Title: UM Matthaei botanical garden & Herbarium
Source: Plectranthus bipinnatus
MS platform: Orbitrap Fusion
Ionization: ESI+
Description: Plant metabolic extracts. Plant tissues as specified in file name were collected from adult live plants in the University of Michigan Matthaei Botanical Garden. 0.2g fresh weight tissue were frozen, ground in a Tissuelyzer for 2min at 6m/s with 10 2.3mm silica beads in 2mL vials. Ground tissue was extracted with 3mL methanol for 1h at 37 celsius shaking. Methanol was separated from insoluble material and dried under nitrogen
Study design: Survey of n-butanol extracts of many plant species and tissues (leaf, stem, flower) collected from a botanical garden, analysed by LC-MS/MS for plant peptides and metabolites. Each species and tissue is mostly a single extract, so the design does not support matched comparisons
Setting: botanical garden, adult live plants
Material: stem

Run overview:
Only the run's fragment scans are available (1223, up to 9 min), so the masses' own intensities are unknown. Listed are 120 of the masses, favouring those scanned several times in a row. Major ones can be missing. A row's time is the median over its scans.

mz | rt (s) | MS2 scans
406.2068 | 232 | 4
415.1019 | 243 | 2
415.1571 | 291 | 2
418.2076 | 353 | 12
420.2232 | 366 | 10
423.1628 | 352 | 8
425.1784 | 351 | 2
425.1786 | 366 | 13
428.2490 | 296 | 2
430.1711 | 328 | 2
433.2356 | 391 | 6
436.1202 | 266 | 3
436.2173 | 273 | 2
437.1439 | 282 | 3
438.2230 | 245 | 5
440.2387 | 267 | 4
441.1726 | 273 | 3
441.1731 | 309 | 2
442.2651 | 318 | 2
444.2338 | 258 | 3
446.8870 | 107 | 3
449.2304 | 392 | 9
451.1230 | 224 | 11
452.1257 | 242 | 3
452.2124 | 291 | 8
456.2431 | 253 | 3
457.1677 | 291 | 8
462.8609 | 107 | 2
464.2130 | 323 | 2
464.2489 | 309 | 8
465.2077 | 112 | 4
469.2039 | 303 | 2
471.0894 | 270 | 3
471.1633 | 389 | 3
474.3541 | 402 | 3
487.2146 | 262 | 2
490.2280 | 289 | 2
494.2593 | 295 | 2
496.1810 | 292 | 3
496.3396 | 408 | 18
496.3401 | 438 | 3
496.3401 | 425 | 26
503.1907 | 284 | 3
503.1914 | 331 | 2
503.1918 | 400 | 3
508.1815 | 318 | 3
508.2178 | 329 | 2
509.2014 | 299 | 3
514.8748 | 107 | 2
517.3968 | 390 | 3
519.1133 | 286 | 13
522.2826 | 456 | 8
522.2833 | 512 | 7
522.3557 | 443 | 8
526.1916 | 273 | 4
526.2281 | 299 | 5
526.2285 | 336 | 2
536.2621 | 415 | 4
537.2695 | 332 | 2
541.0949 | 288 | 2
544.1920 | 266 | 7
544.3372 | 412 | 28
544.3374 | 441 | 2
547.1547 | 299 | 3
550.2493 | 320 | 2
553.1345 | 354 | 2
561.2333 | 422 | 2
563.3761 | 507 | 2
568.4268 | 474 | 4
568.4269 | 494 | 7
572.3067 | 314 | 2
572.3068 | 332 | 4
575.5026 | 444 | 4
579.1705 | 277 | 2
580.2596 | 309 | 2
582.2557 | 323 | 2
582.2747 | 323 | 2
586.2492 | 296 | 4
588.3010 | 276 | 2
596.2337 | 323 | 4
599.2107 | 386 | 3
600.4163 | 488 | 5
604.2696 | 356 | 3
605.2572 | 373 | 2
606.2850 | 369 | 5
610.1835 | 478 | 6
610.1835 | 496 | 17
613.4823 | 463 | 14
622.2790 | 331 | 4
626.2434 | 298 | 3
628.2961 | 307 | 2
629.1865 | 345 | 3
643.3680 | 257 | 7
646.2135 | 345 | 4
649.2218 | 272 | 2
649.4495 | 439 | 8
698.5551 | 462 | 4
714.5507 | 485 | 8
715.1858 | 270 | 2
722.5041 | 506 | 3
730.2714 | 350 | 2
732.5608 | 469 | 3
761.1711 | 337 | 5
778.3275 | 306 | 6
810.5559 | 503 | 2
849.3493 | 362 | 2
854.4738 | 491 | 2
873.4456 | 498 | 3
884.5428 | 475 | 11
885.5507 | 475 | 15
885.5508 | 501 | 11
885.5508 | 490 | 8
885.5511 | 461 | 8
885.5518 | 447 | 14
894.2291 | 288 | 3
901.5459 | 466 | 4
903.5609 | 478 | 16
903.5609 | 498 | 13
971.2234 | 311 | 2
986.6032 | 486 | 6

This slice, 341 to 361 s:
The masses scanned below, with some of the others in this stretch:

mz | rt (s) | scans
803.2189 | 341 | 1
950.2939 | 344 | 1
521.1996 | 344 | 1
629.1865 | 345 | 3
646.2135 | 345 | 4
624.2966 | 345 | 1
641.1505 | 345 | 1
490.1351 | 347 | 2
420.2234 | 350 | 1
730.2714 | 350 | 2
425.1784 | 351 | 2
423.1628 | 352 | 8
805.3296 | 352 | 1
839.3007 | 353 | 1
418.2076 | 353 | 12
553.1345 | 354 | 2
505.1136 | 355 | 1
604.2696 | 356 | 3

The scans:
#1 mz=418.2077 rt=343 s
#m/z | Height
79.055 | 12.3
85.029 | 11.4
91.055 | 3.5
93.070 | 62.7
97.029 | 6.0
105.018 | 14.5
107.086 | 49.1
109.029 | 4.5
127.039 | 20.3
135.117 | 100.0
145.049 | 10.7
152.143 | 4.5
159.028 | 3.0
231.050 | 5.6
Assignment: C19H32NO9+; most likely C19H28O9 as [M+NH4]+. No structure assigned. Likely class: Prenol lipids.
Peaks: 79.055 C6H7+ | 85.029 C4H5O2+ | 93.070 C7H9+ | 97.029 C5H5O2+ | 105.018 C3H5O4+ | 107.086 C8H11+ | 109.029 C6H5O2+ | 127.039 C6H7O3+ | 135.117 C10H15+ | 145.049 C6H9O4+ | 152.143 C10H18N+ | 231.050 C9H11O7+

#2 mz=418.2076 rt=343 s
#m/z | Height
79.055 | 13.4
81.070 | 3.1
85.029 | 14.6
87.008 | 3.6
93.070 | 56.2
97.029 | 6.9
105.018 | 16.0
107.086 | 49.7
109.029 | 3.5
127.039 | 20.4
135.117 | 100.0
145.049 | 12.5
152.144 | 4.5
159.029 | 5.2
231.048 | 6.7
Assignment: C19H32NO9+; most likely C19H28O9 as [M+NH4]+. No structure assigned. Likely class: Prenol lipids.
Peaks: 79.055 C6H7+ | 85.029 C4H5O2+ | 93.070 C7H9+ | 97.029 C5H5O2+ | 105.018 C3H5O4+ | 107.086 C8H11+ | 127.039 C6H7O3+ | 135.117 C10H15+ | 145.049 C6H9O4+ | 152.144 C10H18N+ | 159.029 C6H7O5+

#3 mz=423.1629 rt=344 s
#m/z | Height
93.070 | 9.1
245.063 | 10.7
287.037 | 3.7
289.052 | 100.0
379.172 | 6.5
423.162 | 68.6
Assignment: Elutes with scan 1, and together they fit one molecule, C19H28O9, as [M+NH4]+ there and [M+Na]+ here. The ion is then C19H28NaO9+.
Peaks: 93.070 C7H9+ | 245.063 C8H14NaO7+ | 289.052 C9H14NaO9+ | 379.172 C18H28NaO7+ loss of CO2 | 423.162 C19H28NaO9+ precursor

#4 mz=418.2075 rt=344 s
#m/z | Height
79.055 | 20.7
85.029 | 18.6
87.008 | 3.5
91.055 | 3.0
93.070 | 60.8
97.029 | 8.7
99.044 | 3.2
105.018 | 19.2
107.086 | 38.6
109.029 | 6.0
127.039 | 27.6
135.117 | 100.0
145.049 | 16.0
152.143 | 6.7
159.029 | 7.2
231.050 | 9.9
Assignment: C19H32NO9+; most likely C19H28O9 as [M+NH4]+. No structure assigned. Likely class: Prenol lipids.
Peaks: 79.055 C6H7+ | 85.029 C4H5O2+ | 93.070 C7H9+ | 97.029 C5H5O2+ | 105.018 C3H5O4+ | 107.086 C8H11+ | 109.029 C6H5O2+ | 127.039 C6H7O3+ | 135.117 C10H15+ | 145.049 C6H9O4+ | 152.143 C10H18N+ | 159.029 C6H7O5+ | 231.050 C9H11O7+

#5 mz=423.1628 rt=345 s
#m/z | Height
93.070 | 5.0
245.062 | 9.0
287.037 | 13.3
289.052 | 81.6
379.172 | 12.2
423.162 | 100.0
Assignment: Elutes with scan 1, and together they fit one molecule, C19H28O9, as [M+NH4]+ there and [M+Na]+ here. So this ion is probably C19H28NaO9+.
Peaks: 93.070 C7H9+ | 245.062 C8H14NaO7+ | 287.037 C9H12NaO9+ | 289.052 C9H14NaO9+ | 379.172 C18H28NaO7+ loss of CO2 | 423.162 C19H28NaO9+ precursor

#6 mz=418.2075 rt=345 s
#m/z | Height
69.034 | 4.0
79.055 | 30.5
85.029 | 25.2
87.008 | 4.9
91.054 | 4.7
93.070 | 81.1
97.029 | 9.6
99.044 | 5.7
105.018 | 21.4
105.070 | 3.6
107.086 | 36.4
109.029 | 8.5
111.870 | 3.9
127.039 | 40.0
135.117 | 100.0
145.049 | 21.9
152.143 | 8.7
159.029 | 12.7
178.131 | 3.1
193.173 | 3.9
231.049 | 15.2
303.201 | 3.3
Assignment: C19H32NO9+; most likely C19H28O9 as [M+NH4]+. No structure assigned. Likely class: Prenol lipids.
Peaks: 69.034 C4H5O+ | 79.055 C6H7+ | 85.029 C4H5O2+ | 87.008 C3H3O3+ | 91.054 C7H7+ | 93.070 C7H9+ | 97.029 C5H5O2+ | 99.044 C5H7O2+ | 105.018 C3H5O4+ | 107.086 C8H11+ | 109.029 C6H5O2+ | 127.039 C6H7O3+ | 135.117 C10H15+ | 145.049 C6H9O4+ | 152.143 C10H18N+ | 159.029 C6H7O5+ | 231.049 C9H11O7+

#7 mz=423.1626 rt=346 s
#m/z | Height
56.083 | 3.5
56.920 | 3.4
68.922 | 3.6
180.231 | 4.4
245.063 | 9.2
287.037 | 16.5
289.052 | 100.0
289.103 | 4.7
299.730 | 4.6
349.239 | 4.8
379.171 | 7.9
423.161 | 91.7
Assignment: Elutes with scan 1, and the two masses fit one molecule, C19H28O9, as [M+NH4]+ there and [M+Na]+ here. The ion is then C19H28NaO9+.
Peaks: 245.063 C8H14NaO7+ | 287.037 C9H12NaO9+ | 289.052 C9H14NaO9+ | 379.171 C18H28NaO7+ loss of CO2 | 423.161 C19H28NaO9+ precursor

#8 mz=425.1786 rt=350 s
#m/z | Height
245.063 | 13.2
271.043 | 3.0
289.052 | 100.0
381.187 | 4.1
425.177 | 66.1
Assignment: C19H30NaO9+; most likely C19H30O9 as [M+Na]+. No structure assigned.
Peaks: 245.063 C8H14NaO7+ | 289.052 C9H14NaO9+ | 425.177 C19H30NaO9+ precursor

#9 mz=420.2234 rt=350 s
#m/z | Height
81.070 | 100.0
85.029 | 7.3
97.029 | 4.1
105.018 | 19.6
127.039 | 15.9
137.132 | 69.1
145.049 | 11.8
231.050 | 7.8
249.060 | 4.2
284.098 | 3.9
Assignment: Comes out with scan 8, and together they fit one molecule, C19H30O9, as [M+Na]+ there and [M+NH4]+ here. So this ion is probably C19H34NO9+.
Peaks: 81.070 C6H9+ | 85.029 C4H5O2+ | 97.029 C5H5O2+ | 105.018 C3H5O4+ | 127.039 C6H7O3+ | 137.132 C10H17+ | 145.049 C6H9O4+ | 231.050 C9H11O7+ | 249.060 C9H13O8+
Candidates for C19H30O9 [M+NH4]+, with the chance of each: C=CC(C)(CCC=C(C)C)OC1OC(COC(=O)CC(=O)O)C(O)C(O)C1O: 0.44 | CC(C)=CCCC(C)=CCOC1OC(COC(=O)CC(=O)O)C(O)C(O)C1O: 0.33 | something else: 0.23

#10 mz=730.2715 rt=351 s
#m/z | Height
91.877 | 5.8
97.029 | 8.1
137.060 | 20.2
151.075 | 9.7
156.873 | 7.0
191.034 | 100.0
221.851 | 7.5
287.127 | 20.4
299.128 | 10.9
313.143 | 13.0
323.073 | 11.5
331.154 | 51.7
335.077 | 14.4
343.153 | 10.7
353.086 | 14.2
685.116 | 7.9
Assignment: Fragments with one fitting formula: 151.075 C9H11O2+, 137.060 C8H9O2+, 97.029 C5H5O2+. Formula candidates: C36H44NO15+, score 0.13. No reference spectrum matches.

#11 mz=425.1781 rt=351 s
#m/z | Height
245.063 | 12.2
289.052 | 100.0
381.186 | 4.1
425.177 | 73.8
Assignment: C19H30NaO9+; most likely C19H30O9 as [M+Na]+. No structure assigned.
Peaks: 245.063 C8H14NaO7+ | 289.052 C9H14NaO9+ | 425.177 C19H30NaO9+ precursor

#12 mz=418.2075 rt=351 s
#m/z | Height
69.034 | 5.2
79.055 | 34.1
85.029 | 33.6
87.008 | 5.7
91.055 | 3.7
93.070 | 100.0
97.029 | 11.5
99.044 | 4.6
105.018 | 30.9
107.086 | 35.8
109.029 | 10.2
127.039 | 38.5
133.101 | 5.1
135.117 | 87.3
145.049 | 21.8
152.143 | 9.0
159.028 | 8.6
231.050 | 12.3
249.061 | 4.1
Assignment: C19H32NO9+; most likely C19H28O9 as [M+NH4]+. No structure assigned. Likely class: Prenol lipids.
Peaks: 69.034 C4H5O+ | 79.055 C6H7+ | 85.029 C4H5O2+ | 87.008 C3H3O3+ | 93.070 C7H9+ | 97.029 C5H5O2+ | 99.044 C5H7O2+ | 105.018 C3H5O4+ | 107.086 C8H11+ | 109.029 C6H5O2+ | 127.039 C6H7O3+ | 133.101 C10H13+ | 135.117 C10H15+ | 145.049 C6H9O4+ | 152.143 C10H18N+ | 159.028 C6H7O5+ | 231.050 C9H11O7+ | 249.061 C9H13O8+

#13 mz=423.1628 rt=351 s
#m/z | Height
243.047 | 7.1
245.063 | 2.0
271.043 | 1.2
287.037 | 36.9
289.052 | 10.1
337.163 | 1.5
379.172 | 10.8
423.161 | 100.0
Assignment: Elutes with scan 1, and the two masses fit one molecule, C19H28O9, as [M+NH4]+ there and [M+Na]+ here. That would make the ion C19H28NaO9+.
Peaks: 243.047 C8H12NaO7+ | 245.063 C8H14NaO7+ | 287.037 C9H12NaO9+ | 289.052 C9H14NaO9+ | 337.163 C16H26NaO6+ loss of C3H2O3 | 379.172 C18H28NaO7+ loss of CO2 | 423.161 C19H28NaO9+ precursor

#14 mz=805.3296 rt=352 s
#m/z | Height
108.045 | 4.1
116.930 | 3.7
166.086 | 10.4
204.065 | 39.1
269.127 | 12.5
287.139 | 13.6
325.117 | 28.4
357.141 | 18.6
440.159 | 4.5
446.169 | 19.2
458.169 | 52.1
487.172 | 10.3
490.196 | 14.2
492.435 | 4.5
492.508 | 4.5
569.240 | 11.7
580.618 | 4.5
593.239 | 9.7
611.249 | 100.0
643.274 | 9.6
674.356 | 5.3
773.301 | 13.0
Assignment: C41H48N4O13, [M+H]+: Ep-PxB-5 or an isomer (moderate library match). c1(C=C2NC(=O)C(C=C)=C2C)[nH]c(C2c3[nH]c(Cc4[nH]c(C=O)c(C)c4CCOC4OC(CO)C(O)C(O)C4O)c(C)c3C(=O)C2C(=O)OC)c(CCC(=O)O)c1C.
Peaks: 166.086 C9H12NO2+ | 204.065 C11H10NO3+ | 287.139 C16H19N2O3+ | 325.117 C18H17N2O4+ | 446.169 C22H26N2O8+• | 458.169 C26H24N3O5+ | 487.172 C24H27N2O9+ | 490.196 C27H28N3O6+ | 569.240 C32H33N4O6+ | 773.301 C40H45N4O12+ loss of CH4O

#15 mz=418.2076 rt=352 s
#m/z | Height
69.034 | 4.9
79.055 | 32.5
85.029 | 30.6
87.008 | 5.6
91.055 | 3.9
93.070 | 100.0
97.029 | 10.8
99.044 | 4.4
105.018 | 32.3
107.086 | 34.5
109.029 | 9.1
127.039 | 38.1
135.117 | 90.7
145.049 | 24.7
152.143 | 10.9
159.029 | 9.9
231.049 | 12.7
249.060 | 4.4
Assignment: C19H32NO9+; most likely C19H28O9 as [M+NH4]+. No structure assigned. Likely class: Prenol lipids.
Peaks: 69.034 C4H5O+ | 79.055 C6H7+ | 85.029 C4H5O2+ | 87.008 C3H3O3+ | 93.070 C7H9+ | 97.029 C5H5O2+ | 99.044 C5H7O2+ | 105.018 C3H5O4+ | 107.086 C8H11+ | 109.029 C6H5O2+ | 127.039 C6H7O3+ | 135.117 C10H15+ | 145.049 C6H9O4+ | 152.143 C10H18N+ | 159.029 C6H7O5+ | 231.049 C9H11O7+ | 249.060 C9H13O8+

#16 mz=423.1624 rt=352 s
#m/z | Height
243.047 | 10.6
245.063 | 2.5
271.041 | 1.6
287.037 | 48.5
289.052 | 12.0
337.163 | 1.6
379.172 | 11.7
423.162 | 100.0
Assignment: Elutes with scan 1, and the two masses fit one molecule, C19H28O9, as [M+NH4]+ there and [M+Na]+ here. That would make the ion C19H28NaO9+.
Peaks: 243.047 C8H12NaO7+ | 245.063 C8H14NaO7+ | 287.037 C9H12NaO9+ | 289.052 C9H14NaO9+ | 379.172 C18H28NaO7+ loss of CO2 | 423.162 C19H28NaO9+ precursor

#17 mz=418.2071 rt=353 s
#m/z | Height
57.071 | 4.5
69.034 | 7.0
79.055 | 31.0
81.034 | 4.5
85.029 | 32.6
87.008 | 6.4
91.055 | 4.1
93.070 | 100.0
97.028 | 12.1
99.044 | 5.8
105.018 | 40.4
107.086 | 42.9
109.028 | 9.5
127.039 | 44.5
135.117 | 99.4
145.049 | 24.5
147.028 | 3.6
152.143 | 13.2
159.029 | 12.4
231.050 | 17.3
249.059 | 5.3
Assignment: C19H32NO9+; most likely C19H28O9 as [M+NH4]+. No structure assigned. Likely class: Prenol lipids.
Peaks: 57.071 C4H9+ | 69.034 C4H5O+ | 79.055 C6H7+ | 81.034 C5H5O+ | 85.029 C4H5O2+ | 87.008 C3H3O3+ | 91.055 C7H7+ | 93.070 C7H9+ | 97.028 C5H5O2+ | 99.044 C5H7O2+ | 105.018 C3H5O4+ | 107.086 C8H11+ | 109.028 C6H5O2+ | 127.039 C6H7O3+ | 135.117 C10H15+ | 145.049 C6H9O4+ | 152.143 C10H18N+ | 159.029 C6H7O5+ | 231.050 C9H11O7+

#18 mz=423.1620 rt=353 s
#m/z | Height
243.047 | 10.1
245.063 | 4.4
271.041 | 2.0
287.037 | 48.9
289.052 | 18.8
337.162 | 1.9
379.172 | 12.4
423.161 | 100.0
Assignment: Comes out with scan 1, and together they fit one molecule, C19H28O9, as [M+NH4]+ there and [M+Na]+ here. The ion is then C19H28NaO9+.
Peaks: 243.047 C8H12NaO7+ | 245.063 C8H14NaO7+ | 271.041 C9H12NaO8+ | 287.037 C9H12NaO9+ | 289.052 C9H14NaO9+ | 379.172 C18H28NaO7+ loss of CO2 | 423.161 C19H28NaO9+ precursor

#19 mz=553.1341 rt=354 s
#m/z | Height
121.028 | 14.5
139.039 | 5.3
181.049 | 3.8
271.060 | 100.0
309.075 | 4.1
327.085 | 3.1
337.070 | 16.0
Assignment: C28H25O12+; most likely C28H24O12 as [M+H]+. No structure assigned. Likely class: Flavonoids.
Peaks: 121.028 C7H5O2+ | 139.039 C7H7O3+ | 271.060 C15H11O5+ | 309.075 C18H13O5+ | 337.070 C19H13O6+
Candidates for C28H24O12 [M+H]+, with the chance of each: O=C(OCC1OC(Oc2cc(O)c3c(=O)cc(-c4ccc(O)cc4)oc3c2)C(O)C(O)C1O)c1ccc(O)cc1 (in silico): 0.22 | something else: 0.78

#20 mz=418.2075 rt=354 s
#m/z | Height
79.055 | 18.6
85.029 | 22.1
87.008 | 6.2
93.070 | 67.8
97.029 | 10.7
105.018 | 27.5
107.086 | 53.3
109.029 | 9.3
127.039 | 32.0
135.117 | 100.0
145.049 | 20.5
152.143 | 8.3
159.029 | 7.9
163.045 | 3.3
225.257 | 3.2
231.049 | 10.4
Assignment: C19H32NO9+; most likely C19H28O9 as [M+NH4]+. No structure assigned. Likely class: Prenol lipids.
Peaks: 79.055 C6H7+ | 85.029 C4H5O2+ | 87.008 C3H3O3+ | 93.070 C7H9+ | 97.029 C5H5O2+ | 105.018 C3H5O4+ | 107.086 C8H11+ | 109.029 C6H5O2+ | 127.039 C6H7O3+ | 135.117 C10H15+ | 145.049 C6H9O4+ | 152.143 C10H18N+ | 159.029 C6H7O5+ | 231.049 C9H11O7+

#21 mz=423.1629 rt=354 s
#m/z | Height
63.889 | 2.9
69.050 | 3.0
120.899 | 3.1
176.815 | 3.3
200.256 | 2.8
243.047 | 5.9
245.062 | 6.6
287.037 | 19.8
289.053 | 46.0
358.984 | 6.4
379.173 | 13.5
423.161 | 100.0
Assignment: Appears at about the same time as scan 1, and the two masses fit one molecule, C19H28O9, as [M+NH4]+ there and [M+Na]+ here. The ion is then C19H28NaO9+.
Peaks: 243.047 C8H12NaO7+ | 245.062 C8H14NaO7+ | 287.037 C9H12NaO9+ | 289.053 C9H14NaO9+ | 379.173 C18H28NaO7+ loss of CO2 | 423.161 C19H28NaO9+ precursor

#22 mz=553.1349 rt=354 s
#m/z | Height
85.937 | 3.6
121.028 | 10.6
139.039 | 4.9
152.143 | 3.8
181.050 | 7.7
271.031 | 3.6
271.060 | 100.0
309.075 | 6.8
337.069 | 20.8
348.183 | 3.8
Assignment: C28H25O12+; most likely C28H24O12 as [M+H]+. No structure assigned. Likely class: Flavonoids.
Peaks: 121.028 C7H5O2+ | 139.039 C7H7O3+ | 181.050 C9H9O4+ | 271.060 C15H11O5+ | 309.075 C18H13O5+ | 337.069 C19H13O6+
Candidates for C28H24O12 [M+H]+, with the chance of each: O=C(OCC1OC(Oc2cc(O)c3c(=O)cc(-c4ccc(O)cc4)oc3c2)C(O)C(O)C1O)c1ccc(O)cc1 (in silico): 0.22 | something else: 0.78

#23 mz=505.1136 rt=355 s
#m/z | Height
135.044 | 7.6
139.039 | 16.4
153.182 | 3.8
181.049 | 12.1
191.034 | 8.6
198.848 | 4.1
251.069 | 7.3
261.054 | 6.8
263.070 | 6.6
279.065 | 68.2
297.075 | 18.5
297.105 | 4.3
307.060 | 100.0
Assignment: Tentative composition C27H21O10+. This scan alone may not settle the call.
Peaks: 135.044 C8H7O2+ | 139.039 C7H7O3+ | 181.049 C9H9O4+ | 191.034 C10H7O4+ | 251.069 C16H11O3+ | 261.054 C17H9O3+ | 263.070 C17H11O3+ | 279.065 C17H11O4+ | 297.075 C17H13O5+ | 307.060 C18H11O5+

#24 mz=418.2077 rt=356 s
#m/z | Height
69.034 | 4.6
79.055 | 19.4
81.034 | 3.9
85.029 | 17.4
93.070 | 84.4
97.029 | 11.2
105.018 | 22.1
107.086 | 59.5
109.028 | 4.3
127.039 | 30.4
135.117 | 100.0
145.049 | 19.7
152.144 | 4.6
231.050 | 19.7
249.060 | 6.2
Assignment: C19H32NO9+; most likely C19H28O9 as [M+NH4]+. No structure assigned. Likely class: Prenol lipids.
Peaks: 69.034 C4H5O+ | 79.055 C6H7+ | 85.029 C4H5O2+ | 93.070 C7H9+ | 97.029 C5H5O2+ | 105.018 C3H5O4+ | 107.086 C8H11+ | 109.028 C6H5O2+ | 127.039 C6H7O3+ | 135.117 C10H15+ | 145.049 C6H9O4+ | 152.144 C10H18N+ | 231.050 C9H11O7+ | 249.060 C9H13O8+

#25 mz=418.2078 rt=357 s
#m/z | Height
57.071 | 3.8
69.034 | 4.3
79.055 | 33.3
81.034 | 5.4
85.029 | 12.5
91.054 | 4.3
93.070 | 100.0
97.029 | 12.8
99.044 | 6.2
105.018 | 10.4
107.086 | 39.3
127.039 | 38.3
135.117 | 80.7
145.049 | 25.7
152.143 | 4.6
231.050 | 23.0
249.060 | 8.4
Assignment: C19H32NO9+; most likely C19H28O9 as [M+NH4]+. No structure assigned. Likely class: Prenol lipids.
Peaks: 69.034 C4H5O+ | 79.055 C6H7+ | 81.034 C5H5O+ | 85.029 C4H5O2+ | 91.054 C7H7+ | 93.070 C7H9+ | 97.029 C5H5O2+ | 99.044 C5H7O2+ | 105.018 C3H5O4+ | 107.086 C8H11+ | 127.039 C6H7O3+ | 135.117 C10H15+ | 145.049 C6H9O4+ | 152.143 C10H18N+ | 231.050 C9H11O7+ | 249.060 C9H13O8+

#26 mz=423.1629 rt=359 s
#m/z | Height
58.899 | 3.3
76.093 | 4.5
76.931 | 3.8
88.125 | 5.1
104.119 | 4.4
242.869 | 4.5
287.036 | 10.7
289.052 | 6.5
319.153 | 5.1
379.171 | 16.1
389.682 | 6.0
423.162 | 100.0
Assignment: This mass peaks at the same time as that of scan 1, and together they fit one molecule, C19H28O9, as [M+NH4]+ there and [M+Na]+ here. The ion is then C19H28NaO9+.

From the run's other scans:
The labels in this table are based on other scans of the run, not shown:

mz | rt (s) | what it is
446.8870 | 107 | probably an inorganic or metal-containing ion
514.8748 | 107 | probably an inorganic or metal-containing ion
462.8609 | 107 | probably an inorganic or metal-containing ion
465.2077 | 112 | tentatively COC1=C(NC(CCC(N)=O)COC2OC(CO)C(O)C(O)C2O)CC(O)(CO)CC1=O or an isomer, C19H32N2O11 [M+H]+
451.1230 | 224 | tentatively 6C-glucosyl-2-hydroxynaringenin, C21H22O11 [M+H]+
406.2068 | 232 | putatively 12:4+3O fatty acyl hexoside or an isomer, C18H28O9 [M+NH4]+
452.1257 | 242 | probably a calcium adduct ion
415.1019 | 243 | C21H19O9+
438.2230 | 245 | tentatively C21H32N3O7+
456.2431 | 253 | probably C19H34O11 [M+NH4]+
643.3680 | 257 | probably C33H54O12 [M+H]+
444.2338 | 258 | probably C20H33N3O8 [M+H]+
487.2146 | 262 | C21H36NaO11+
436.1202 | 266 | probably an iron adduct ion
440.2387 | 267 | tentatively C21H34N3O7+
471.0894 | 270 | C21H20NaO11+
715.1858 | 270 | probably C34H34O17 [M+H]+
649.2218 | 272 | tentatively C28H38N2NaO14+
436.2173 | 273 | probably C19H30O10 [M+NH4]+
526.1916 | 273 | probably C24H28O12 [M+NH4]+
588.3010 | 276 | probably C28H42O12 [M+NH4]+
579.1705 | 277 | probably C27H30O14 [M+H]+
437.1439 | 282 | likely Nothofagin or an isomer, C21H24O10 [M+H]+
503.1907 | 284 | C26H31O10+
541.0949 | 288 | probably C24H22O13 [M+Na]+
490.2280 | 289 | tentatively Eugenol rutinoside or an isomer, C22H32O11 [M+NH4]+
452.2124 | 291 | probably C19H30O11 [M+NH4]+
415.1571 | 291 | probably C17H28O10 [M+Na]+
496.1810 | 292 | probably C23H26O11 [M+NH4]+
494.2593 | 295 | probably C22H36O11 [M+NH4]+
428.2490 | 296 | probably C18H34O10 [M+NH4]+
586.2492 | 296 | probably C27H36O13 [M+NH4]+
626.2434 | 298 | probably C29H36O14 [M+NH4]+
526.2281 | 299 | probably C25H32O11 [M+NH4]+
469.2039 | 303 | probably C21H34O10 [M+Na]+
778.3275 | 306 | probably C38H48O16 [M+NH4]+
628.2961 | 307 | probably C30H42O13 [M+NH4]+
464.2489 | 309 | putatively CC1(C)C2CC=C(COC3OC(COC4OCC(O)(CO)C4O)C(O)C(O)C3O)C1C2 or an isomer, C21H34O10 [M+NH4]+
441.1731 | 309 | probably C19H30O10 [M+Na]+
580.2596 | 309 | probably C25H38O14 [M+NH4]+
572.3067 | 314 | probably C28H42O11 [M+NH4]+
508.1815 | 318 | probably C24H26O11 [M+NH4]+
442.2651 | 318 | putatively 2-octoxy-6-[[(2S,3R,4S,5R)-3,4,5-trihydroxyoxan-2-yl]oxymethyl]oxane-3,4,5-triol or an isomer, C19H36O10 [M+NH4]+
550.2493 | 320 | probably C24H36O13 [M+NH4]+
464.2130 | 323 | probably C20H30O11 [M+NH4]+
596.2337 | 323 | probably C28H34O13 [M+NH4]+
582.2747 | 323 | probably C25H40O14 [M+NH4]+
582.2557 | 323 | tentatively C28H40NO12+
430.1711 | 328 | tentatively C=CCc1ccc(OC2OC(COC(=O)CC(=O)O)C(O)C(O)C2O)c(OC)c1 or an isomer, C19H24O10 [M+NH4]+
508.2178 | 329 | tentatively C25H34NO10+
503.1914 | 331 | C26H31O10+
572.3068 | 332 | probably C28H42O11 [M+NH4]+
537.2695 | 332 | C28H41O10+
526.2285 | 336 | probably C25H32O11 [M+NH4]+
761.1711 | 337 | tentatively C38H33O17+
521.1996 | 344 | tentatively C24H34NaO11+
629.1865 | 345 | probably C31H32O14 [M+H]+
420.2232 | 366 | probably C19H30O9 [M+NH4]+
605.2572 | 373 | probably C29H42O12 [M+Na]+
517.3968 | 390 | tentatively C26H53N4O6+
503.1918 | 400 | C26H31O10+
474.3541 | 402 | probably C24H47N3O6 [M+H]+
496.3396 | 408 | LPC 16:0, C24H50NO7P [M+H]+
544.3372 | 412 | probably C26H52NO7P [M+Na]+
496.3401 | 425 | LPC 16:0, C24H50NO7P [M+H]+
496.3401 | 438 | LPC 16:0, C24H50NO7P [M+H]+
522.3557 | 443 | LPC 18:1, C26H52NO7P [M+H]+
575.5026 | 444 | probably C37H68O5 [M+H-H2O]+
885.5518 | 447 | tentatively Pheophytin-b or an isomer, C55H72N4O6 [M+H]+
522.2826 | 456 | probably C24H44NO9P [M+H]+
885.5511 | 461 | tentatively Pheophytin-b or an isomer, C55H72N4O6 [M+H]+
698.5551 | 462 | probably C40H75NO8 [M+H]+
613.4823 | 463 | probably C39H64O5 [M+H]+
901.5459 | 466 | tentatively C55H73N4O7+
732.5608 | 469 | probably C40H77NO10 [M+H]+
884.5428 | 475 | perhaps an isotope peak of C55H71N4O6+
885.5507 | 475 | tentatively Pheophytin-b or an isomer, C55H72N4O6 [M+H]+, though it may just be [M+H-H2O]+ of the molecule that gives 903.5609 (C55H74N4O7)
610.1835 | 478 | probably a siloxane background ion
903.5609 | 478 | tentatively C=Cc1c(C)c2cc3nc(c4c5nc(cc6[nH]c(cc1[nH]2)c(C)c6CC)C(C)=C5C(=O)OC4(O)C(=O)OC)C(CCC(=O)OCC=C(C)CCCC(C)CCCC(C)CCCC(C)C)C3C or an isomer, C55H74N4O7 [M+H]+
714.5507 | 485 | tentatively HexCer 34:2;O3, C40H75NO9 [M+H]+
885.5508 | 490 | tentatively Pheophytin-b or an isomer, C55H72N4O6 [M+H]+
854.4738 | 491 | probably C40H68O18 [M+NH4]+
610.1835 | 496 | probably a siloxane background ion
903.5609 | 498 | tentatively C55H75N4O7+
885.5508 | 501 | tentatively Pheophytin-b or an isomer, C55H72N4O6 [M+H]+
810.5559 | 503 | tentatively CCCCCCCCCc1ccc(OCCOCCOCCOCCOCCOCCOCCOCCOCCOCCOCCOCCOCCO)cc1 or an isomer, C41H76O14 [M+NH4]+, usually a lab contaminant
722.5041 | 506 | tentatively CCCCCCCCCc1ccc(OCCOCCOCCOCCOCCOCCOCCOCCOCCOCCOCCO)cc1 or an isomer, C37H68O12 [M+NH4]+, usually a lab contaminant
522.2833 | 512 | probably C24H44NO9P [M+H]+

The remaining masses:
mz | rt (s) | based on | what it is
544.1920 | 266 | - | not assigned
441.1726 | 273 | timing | probably [M+Na]+ of the molecule that gives 436.2173 (C19H30O10)
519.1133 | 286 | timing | probably [M+H]+ of the molecule that gives 541.0949 (C24H22O13)
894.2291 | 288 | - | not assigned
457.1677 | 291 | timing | probably [M+Na]+ of the molecule that gives 452.2124 (C19H30O11)
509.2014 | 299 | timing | probably [M+H]+ of the molecule that gives 526.2281 (C25H32O11)
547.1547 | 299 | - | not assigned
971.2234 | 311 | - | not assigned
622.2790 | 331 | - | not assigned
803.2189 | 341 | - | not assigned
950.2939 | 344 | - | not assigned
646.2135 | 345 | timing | probably [M+NH4]+ of the molecule that gives 629.1865 (C31H32O14)
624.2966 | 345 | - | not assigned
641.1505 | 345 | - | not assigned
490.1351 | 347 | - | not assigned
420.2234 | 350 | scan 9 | probably C19H30O9 [M+NH4]+
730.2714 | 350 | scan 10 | not assigned
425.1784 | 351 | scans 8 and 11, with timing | probably [M+Na]+ of the molecule that gives 420.2234 (C19H30O9)
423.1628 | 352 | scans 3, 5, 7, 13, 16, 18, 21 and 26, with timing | probably [M+Na]+ of the molecule that gives 418.2076 (C19H28O9)
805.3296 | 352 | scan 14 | tentatively Ep-PxB-5 or an isomer, C41H48N4O13 [M+H]+
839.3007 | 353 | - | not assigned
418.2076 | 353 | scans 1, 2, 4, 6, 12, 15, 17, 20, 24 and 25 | probably C19H28O9 [M+NH4]+
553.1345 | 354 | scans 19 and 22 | probably C28H24O12 [M+H]+
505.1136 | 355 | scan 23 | tentatively C27H21O10+
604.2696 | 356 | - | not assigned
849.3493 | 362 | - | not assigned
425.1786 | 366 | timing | probably [M+Na]+ of the molecule that gives 420.2232 (C19H30O9)
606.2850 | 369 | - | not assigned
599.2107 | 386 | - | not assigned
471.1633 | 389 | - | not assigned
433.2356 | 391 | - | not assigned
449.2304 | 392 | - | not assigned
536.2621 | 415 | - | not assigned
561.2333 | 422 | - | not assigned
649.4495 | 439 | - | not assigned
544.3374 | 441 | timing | probably [M+Na]+ of the molecule that gives 522.3557 (LPC 18:1)
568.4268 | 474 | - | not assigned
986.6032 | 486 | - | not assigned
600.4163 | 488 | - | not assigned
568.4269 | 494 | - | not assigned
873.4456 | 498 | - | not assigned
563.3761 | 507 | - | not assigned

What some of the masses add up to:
- At 273 s, 2 masses probably come from one molecule, C19H30O10: 436.2173 [M+NH4]+ and 441.1726 [M+Na]+.
- At 288 s, 2 masses probably come from one molecule, C24H22O13: 541.0949 [M+Na]+ and 519.1133 [M+H]+.
- At 291 s, 2 masses probably come from one molecule, C19H30O11: 452.2124 [M+NH4]+ and 457.1677 [M+Na]+.
- At 299 s, 2 masses probably come from one molecule, C25H32O11: 526.2281 [M+NH4]+ and 509.2014 [M+H]+.
- At 345 s, 2 masses probably come from one molecule, C31H32O14: 629.1865 [M+H]+ and 646.2135 [M+NH4]+.
- At 350 s, 2 masses probably come from one molecule, C19H30O9: 420.2234 [M+NH4]+ and 425.1784 [M+Na]+.
- At 353 s, 2 masses probably come from one molecule, C19H28O9: 418.2076 [M+NH4]+ and 423.1628 [M+Na]+.
- At 366 s, 2 masses probably come from one molecule, C19H30O9: 420.2232 [M+NH4]+ and 425.1786 [M+Na]+.
- At 443 s, 2 masses probably come from one molecule, LPC 18:1 (C26H52NO7P): 522.3557 [M+H]+ and 544.3374 [M+Na]+.